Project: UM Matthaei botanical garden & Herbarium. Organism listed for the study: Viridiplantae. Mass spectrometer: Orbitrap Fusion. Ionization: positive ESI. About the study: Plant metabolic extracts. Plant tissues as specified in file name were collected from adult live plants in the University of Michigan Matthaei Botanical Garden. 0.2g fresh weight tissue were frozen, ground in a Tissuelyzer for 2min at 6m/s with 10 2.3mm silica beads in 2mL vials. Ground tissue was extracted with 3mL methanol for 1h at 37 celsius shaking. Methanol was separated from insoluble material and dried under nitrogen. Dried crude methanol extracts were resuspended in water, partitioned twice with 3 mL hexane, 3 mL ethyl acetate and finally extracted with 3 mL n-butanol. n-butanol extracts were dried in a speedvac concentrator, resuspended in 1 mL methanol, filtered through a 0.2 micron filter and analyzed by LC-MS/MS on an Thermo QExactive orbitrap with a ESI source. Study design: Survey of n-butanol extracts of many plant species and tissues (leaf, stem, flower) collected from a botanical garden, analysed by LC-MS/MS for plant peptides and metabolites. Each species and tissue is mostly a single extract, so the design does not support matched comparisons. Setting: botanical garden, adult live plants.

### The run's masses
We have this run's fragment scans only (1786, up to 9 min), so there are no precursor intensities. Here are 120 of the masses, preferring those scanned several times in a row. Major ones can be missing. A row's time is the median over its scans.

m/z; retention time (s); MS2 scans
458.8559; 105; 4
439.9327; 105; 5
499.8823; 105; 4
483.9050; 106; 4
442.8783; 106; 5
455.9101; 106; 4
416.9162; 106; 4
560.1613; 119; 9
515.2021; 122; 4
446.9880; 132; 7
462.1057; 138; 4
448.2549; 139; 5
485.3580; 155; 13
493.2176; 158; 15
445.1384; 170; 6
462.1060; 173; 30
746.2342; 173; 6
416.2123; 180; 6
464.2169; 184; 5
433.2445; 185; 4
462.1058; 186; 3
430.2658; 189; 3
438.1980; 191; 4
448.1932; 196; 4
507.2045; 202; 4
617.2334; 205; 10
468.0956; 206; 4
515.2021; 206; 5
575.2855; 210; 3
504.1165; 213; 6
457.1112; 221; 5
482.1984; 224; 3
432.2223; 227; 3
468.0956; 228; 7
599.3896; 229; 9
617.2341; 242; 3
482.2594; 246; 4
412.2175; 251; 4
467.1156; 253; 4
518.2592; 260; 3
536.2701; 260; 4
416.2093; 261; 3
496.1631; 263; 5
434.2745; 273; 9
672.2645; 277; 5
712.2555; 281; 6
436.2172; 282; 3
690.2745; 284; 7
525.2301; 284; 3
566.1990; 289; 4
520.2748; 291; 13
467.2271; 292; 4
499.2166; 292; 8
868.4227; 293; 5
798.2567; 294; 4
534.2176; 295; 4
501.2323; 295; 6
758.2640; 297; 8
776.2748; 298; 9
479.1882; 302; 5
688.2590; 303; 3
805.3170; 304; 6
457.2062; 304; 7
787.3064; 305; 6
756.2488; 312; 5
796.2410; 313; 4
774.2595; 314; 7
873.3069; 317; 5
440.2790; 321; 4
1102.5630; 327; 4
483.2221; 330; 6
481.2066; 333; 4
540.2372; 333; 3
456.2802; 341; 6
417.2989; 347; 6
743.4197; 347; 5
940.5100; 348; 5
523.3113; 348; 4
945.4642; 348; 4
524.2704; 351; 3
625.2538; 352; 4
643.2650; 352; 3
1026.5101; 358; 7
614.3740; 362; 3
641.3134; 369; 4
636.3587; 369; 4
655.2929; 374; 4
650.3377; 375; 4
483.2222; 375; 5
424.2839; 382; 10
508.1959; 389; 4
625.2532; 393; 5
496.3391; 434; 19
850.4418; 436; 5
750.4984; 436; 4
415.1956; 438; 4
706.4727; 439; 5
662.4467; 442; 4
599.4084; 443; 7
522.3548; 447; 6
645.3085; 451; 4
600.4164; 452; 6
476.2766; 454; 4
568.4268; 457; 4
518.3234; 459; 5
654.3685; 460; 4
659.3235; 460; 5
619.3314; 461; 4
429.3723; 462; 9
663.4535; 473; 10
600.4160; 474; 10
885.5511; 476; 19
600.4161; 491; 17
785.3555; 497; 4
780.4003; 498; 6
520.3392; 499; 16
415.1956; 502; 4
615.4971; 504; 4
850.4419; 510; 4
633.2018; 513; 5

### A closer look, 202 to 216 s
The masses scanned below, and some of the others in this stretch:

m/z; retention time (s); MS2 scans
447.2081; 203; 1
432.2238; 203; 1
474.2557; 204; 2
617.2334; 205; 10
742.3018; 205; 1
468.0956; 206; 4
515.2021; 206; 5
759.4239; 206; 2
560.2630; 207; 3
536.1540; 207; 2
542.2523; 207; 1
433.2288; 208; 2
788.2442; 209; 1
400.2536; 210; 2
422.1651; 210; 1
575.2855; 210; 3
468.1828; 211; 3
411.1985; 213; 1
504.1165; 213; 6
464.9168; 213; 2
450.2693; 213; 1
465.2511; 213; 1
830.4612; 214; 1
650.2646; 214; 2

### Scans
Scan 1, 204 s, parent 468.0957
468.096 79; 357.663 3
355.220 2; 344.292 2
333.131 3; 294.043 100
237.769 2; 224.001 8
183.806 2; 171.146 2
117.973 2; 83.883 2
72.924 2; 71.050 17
Ranked ion formulas (unconfirmed): C20H22NO10S+, score 0.72. If C20H22NO10S+: assigned ions: 294.043 C13H12NO5S+, 224.001 C9H6NO4S+, 71.050 C4H7O+.

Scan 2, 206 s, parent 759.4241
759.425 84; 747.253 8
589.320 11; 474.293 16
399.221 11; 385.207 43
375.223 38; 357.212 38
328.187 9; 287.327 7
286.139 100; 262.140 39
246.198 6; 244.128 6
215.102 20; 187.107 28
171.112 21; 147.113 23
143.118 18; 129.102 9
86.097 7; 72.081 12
Fragments with one fitting formula: 171.112 C8H15N2O2+, 147.113 C6H15N2O2+, 143.118 C7H15N2O+, 129.102 C6H13N2O+.

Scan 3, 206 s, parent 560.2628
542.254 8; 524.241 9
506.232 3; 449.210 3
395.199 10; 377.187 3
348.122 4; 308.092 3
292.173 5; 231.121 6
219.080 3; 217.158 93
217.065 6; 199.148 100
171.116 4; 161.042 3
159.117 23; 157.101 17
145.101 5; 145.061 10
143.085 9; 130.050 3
Ion formula probably C25H42N3O9S+.
Peak formulas, by exact mass: 143.085: C11H11+ | 145.061: C5H9N2O3+ | 145.101: C11H13+ | 157.101: C12H13+ | 159.117: C12H15+ | 199.148: C15H19+ | 217.158: C15H21O+ | 231.121: C15H19S+ | 292.173: C17H26NOS+ | 348.122: C13H22N3O6S+ | 395.199: C20H31N2O4S+ | 524.241: C25H38N3O7S+ (loss of 2 H2O) | 542.254: C25H40N3O8S+ (loss of H2O)

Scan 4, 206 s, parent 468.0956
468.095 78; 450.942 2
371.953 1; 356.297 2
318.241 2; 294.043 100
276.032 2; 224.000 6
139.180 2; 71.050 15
Ranked ion formulas (unconfirmed): C20H24NO8P2+, score 0.09.

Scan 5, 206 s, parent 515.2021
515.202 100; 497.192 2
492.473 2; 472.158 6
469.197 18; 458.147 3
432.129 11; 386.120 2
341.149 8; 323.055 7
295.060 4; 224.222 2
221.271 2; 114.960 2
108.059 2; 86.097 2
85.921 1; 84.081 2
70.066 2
Ion formula probably C26H31N2O9+. A better scan would help confirm this.
Peak formulas, by exact mass: 70.066: C4H8N+ | 84.081: C5H10N+ | 86.097: C5H12N+ | 295.060: C17H11O5+ | 323.055: C18H11O6+ | 341.149: C19H21N2O4+ | 432.129: C21H22NO9+ (loss of C5H9N) | 469.197: C25H29N2O7+ (loss of CH2O2) | 497.192: C26H29N2O8+ (loss of H2O) | 515.202: precursor

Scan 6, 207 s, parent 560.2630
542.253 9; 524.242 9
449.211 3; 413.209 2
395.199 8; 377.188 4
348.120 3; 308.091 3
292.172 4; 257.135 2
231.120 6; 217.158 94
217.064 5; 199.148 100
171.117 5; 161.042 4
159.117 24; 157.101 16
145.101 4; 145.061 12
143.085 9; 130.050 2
Ion formula probably C25H42N3O9S+.
Peak formulas, by exact mass: 143.085: C11H11+ | 145.061: C5H9N2O3+ | 157.101: C12H13+ | 159.117: C12H15+ | 171.117: C13H15+ | 199.148: C15H19+ | 217.158: C15H21O+ | 231.120: C15H19S+ | 292.172: C17H26NOS+ | 395.199: C20H31N2O4S+ | 524.242: C25H38N3O7S+ (loss of 2 H2O) | 542.253: C25H40N3O8S+ (loss of H2O)

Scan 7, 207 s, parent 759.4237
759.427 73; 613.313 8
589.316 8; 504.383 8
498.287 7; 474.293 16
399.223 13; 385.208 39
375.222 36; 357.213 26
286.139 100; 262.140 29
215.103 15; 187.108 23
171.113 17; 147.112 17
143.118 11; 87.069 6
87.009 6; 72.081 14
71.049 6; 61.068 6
Fragments with one fitting formula: 171.113 C8H15N2O2+, 147.112 C6H15N2O2+, 143.118 C7H15N2O+, 72.081 C4H10N+.

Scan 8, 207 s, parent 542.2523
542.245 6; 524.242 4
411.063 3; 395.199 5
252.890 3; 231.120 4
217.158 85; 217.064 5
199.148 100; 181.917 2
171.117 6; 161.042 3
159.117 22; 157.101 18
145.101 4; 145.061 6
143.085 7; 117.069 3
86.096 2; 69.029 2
Fragments with one fitting formula: 171.117 C13H15+, 159.117 C12H15+, 157.101 C12H13+, 145.061 C5H9N2O3+, 143.085 C11H11+. Ranked ion formulas (unconfirmed): C25H40N3O8S+, score 0.29.

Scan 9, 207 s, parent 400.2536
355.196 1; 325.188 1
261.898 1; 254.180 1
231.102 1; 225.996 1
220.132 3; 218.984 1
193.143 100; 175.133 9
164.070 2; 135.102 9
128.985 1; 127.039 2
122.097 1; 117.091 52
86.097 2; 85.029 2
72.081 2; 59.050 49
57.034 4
Fragments with one fitting formula: 135.102 C6H15O3+, 117.091 C6H13O2+.

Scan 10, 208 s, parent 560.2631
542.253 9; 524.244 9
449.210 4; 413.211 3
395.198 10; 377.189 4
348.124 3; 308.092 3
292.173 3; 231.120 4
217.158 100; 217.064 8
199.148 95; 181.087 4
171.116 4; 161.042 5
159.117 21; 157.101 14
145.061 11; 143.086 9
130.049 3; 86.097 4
Ion formula probably C25H42N3O9S+.
Peak formulas, by exact mass: 143.086: C11H11+ | 145.061: C5H9N2O3+ | 157.101: C12H13+ | 159.117: C12H15+ | 161.042: C10H9S+ | 171.116: C13H15+ | 199.148: C15H19+ | 217.158: C15H21O+ | 449.210: C23H33N2O5S+ | 524.244: C25H38N3O7S+ (loss of 2 H2O) | 542.253: C25H40N3O8S+ (loss of H2O)

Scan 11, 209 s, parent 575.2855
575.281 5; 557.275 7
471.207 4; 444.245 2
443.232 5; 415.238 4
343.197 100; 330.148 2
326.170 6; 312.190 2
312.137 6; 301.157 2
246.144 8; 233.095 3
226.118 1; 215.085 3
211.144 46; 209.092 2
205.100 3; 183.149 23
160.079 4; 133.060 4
Ranked ion formulas (unconfirmed): C32H39N4O6+, score 0.28.

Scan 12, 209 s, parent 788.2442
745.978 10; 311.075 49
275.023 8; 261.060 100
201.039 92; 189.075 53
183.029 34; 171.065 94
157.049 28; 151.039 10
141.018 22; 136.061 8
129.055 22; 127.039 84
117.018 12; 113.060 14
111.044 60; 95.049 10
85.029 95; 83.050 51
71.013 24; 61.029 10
Ion C30H46NO23+, likely [M+NH4]+ of C30H42O23; structure open.
Peak formulas, by exact mass: 61.029: C2H5O2+ | 71.013: C3H3O2+ | 83.050: C5H7O+ | 85.029: C4H5O2+ | 95.049: C6H7O+ | 111.044: C6H7O2+ | 113.060: C6H9O2+ | 117.018: C4H5O4+ | 127.039: C6H7O3+ | 129.055: C6H9O3+ | 141.018: C6H5O4+ | 151.039: C8H7O3+ | 157.049: C7H9O4+ | 171.065: C8H11O4+ | 183.029: C8H7O5+ | 189.075: C8H13O5+ | 201.039: C8H9O6+ | 261.060: C10H13O8+ | 311.075: C14H15O8+

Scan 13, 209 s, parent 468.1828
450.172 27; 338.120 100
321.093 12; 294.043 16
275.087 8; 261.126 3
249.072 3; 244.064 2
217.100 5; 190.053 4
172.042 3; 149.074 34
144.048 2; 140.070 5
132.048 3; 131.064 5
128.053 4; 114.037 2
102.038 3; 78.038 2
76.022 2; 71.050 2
Ion C18H34N3O7S2+, likely [M+H]+ of C18H33N3O7S2; structure open.
Peak formulas, by exact mass: 131.064: C5H11N2S+ | 140.070: C7H10NO2+ | 149.074: C5H13N2OS+ | 190.053: C7H12NO3S+ | 294.043: C5H16N3O7S2+ | 321.093: C12H21N2O4S2+ | 338.120: C12H24N3O4S2+ | 450.172: C18H32N3O6S2+ (loss of H2O)

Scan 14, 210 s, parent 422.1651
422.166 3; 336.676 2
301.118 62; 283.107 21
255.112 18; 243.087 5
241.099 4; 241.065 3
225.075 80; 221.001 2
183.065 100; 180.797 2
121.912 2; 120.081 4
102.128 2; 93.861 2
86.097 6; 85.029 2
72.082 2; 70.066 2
Ion C17H28NO11+, likely [M+NH4]+ of C17H24O11; structure open.
Peak formulas, by exact mass: 183.065: C9H11O4+ | 225.075: C11H13O5+ | 243.087: C11H15O6+ | 422.166: precursor

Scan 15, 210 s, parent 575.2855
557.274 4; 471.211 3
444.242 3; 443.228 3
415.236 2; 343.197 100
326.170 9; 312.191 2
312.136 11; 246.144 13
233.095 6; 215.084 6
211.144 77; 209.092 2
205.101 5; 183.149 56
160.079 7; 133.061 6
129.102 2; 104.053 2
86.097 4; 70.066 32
Ranked ion formulas (unconfirmed): C32H39N4O6+, score 0.24.

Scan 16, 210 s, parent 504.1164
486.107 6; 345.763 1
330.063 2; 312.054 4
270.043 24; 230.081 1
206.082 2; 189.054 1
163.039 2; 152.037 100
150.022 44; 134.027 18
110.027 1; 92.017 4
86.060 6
Fragments with one fitting formula: 86.060 C4H8NO+. Ranked ion formulas (unconfirmed): C20H26NO12S+, score 0.46.

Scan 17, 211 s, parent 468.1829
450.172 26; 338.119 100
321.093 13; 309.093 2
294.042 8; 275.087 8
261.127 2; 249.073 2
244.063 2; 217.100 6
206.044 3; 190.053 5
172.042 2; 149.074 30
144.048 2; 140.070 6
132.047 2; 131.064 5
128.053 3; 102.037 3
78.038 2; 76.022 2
Ion C18H34N3O7S2+, likely [M+H]+ of C18H33N3O7S2; structure open. Likely class: Carboxylic acids and derivatives.
Peak formulas, by exact mass: 131.064: C5H11N2S+ | 140.070: C7H10NO2+ | 149.074: C5H13N2OS+ | 217.100: C9H17N2O2S+ | 275.087: C10H15N2O7+ | 294.042: C5H16N3O7S2+ | 321.093: C12H21N2O4S2+ | 338.119: C12H24N3O4S2+ | 450.172: C18H32N3O6S2+ (loss of H2O)

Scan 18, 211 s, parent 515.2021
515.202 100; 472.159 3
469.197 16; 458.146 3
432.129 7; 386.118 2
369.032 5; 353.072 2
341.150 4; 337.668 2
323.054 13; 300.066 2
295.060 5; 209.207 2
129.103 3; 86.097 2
Ion formula probably C26H31N2O9+. A better scan would help confirm this.
Peak formulas, by exact mass: 86.097: C5H12N+ | 129.103: C6H13N2O+ | 295.060: C17H11O5+ | 323.054: C18H11O6+ | 341.150: C19H21N2O4+ | 432.129: C21H22NO9+ (loss of C5H9N) | 458.146: C23H24NO9+ (loss of C3H7N) | 469.197: C25H29N2O7+ (loss of CH2O2) | 472.159: C24H26NO9+ (loss of C2H5N) | 515.202: precursor

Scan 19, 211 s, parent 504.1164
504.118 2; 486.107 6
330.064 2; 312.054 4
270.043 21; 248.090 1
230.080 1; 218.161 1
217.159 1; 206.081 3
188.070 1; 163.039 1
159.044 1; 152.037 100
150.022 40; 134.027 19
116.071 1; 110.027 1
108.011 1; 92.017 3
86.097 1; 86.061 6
Fragments with one fitting formula: 86.061 C4H8NO+. Ranked ion formulas (unconfirmed): C20H26NO12S+, score 0.44.

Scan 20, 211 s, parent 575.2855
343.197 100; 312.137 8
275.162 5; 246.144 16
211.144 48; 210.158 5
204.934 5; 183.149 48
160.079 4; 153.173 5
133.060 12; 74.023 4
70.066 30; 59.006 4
Ranked ion formulas (unconfirmed): C32H39N4O6+, score 0.09.

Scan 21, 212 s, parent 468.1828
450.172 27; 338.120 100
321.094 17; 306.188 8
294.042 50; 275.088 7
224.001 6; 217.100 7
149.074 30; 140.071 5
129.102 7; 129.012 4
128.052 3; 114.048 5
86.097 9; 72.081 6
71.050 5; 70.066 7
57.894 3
Ion C18H34N3O7S2+, likely [M+H]+ of C18H33N3O7S2; structure open.
Peak formulas, by exact mass: 70.066: C4H8N+ | 71.050: C4H7O+ | 72.081: C4H10N+ | 86.097: C5H12N+ | 129.102: C6H13N2O+ | 140.071: C7H10NO2+ | 149.074: C5H13N2OS+ | 224.001: C9H6NO4S+ | 294.042: C5H16N3O7S2+ | 321.094: C12H21N2O4S2+ | 338.120: C12H24N3O4S2+ | 450.172: C18H32N3O6S2+ (loss of H2O)

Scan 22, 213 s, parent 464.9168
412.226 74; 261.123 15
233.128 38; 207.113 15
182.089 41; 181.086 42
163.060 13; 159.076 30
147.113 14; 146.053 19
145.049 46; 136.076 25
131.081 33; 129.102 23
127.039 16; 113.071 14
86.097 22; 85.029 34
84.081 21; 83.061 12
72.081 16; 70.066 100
Fragments with one fitting formula: 163.060 C6H11O5+, 159.076 C6H11N2O3+, 147.113 C6H15N2O2+, 145.049 C6H9O4+, 136.076 C8H10NO+, 131.081 C5H11N2O2+, 129.102 C6H13N2O+, 127.039 C6H7O3+, 113.071 C5H9N2O+, 86.097 C5H12N+, 85.029 C4H5O2+, 84.081 C5H10N+, 83.061 C4H7N2+, 72.081 C4H10N+. Often a marker: 136.076 (tyrosine immonium), 86.097 (leucine or isoleucine immonium), 84.081 (lysine or pipecolate immonium); isomers are possible.

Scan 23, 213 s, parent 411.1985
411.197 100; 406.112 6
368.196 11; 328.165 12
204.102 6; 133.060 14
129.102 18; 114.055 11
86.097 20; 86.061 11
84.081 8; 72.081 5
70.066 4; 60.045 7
Fragments with one fitting formula: 129.102 C6H13N2O+, 114.055 C5H8NO2+, 86.097 C5H12N+, 84.081 C5H10N+, 72.081 C4H10N+, 70.066 C4H8N+. Often a marker: 86.097 (leucine or isoleucine immonium), 84.081 (lysine or pipecolate immonium), 70.066 (proline immonium); isomers are possible.

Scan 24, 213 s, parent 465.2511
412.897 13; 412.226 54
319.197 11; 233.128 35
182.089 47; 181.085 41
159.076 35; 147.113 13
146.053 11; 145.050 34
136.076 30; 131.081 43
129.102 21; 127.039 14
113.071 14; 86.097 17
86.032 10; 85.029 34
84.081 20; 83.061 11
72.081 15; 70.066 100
Fragments with one fitting formula: 159.076 C6H11N2O3+, 147.113 C6H15N2O2+, 145.050 C6H9O4+, 136.076 C8H10NO+, 131.081 C5H11N2O2+, 129.102 C6H13N2O+, 127.039 C6H7O3+, 113.071 C5H9N2O+, 86.097 C5H12N+, 85.029 C4H5O2+, 84.081 C5H10N+, 83.061 C4H7N2+. Often a marker: 136.076 (tyrosine immonium), 86.097 (leucine or isoleucine immonium), 84.081 (lysine or pipecolate immonium); isomers are possible.

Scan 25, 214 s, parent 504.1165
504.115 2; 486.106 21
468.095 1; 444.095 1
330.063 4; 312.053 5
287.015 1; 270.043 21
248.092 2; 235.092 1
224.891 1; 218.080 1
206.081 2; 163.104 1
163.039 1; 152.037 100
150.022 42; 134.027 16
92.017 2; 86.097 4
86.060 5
Ion C20H17F3N9O2S+; neutral C20H16F3N9O2S, RDBE 16; structure open.
Peak formulas, by exact mass: 86.060: C4H8NO+ | 86.097: C5H12N+ | 330.063: C12H11F3N5OS+ | 486.106: C20H15F3N9OS+ (loss of H2O) | 504.115: precursor

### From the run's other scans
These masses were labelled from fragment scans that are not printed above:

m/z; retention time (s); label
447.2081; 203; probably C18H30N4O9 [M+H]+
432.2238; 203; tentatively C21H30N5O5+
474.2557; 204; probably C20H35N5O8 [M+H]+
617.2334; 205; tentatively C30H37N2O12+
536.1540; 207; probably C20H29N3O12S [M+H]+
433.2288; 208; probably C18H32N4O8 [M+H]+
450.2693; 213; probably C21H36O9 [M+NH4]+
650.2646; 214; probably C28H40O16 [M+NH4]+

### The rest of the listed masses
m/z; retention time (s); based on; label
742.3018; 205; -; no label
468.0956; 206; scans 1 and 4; no label
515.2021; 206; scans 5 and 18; tentatively C26H31N2O9+
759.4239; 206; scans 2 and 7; no label
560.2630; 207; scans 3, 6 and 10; tentatively C25H42N3O9S+
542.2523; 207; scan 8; no label
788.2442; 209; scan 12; probably C30H42O23 [M+NH4]+
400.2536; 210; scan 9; no label
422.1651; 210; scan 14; probably C17H24O11 [M+NH4]+
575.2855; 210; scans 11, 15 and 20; no label
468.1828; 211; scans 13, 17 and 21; probably C18H33N3O7S2 [M+H]+
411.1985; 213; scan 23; no label
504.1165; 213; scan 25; C20H17F3N9O2S+
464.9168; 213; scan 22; no label
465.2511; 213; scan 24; no label
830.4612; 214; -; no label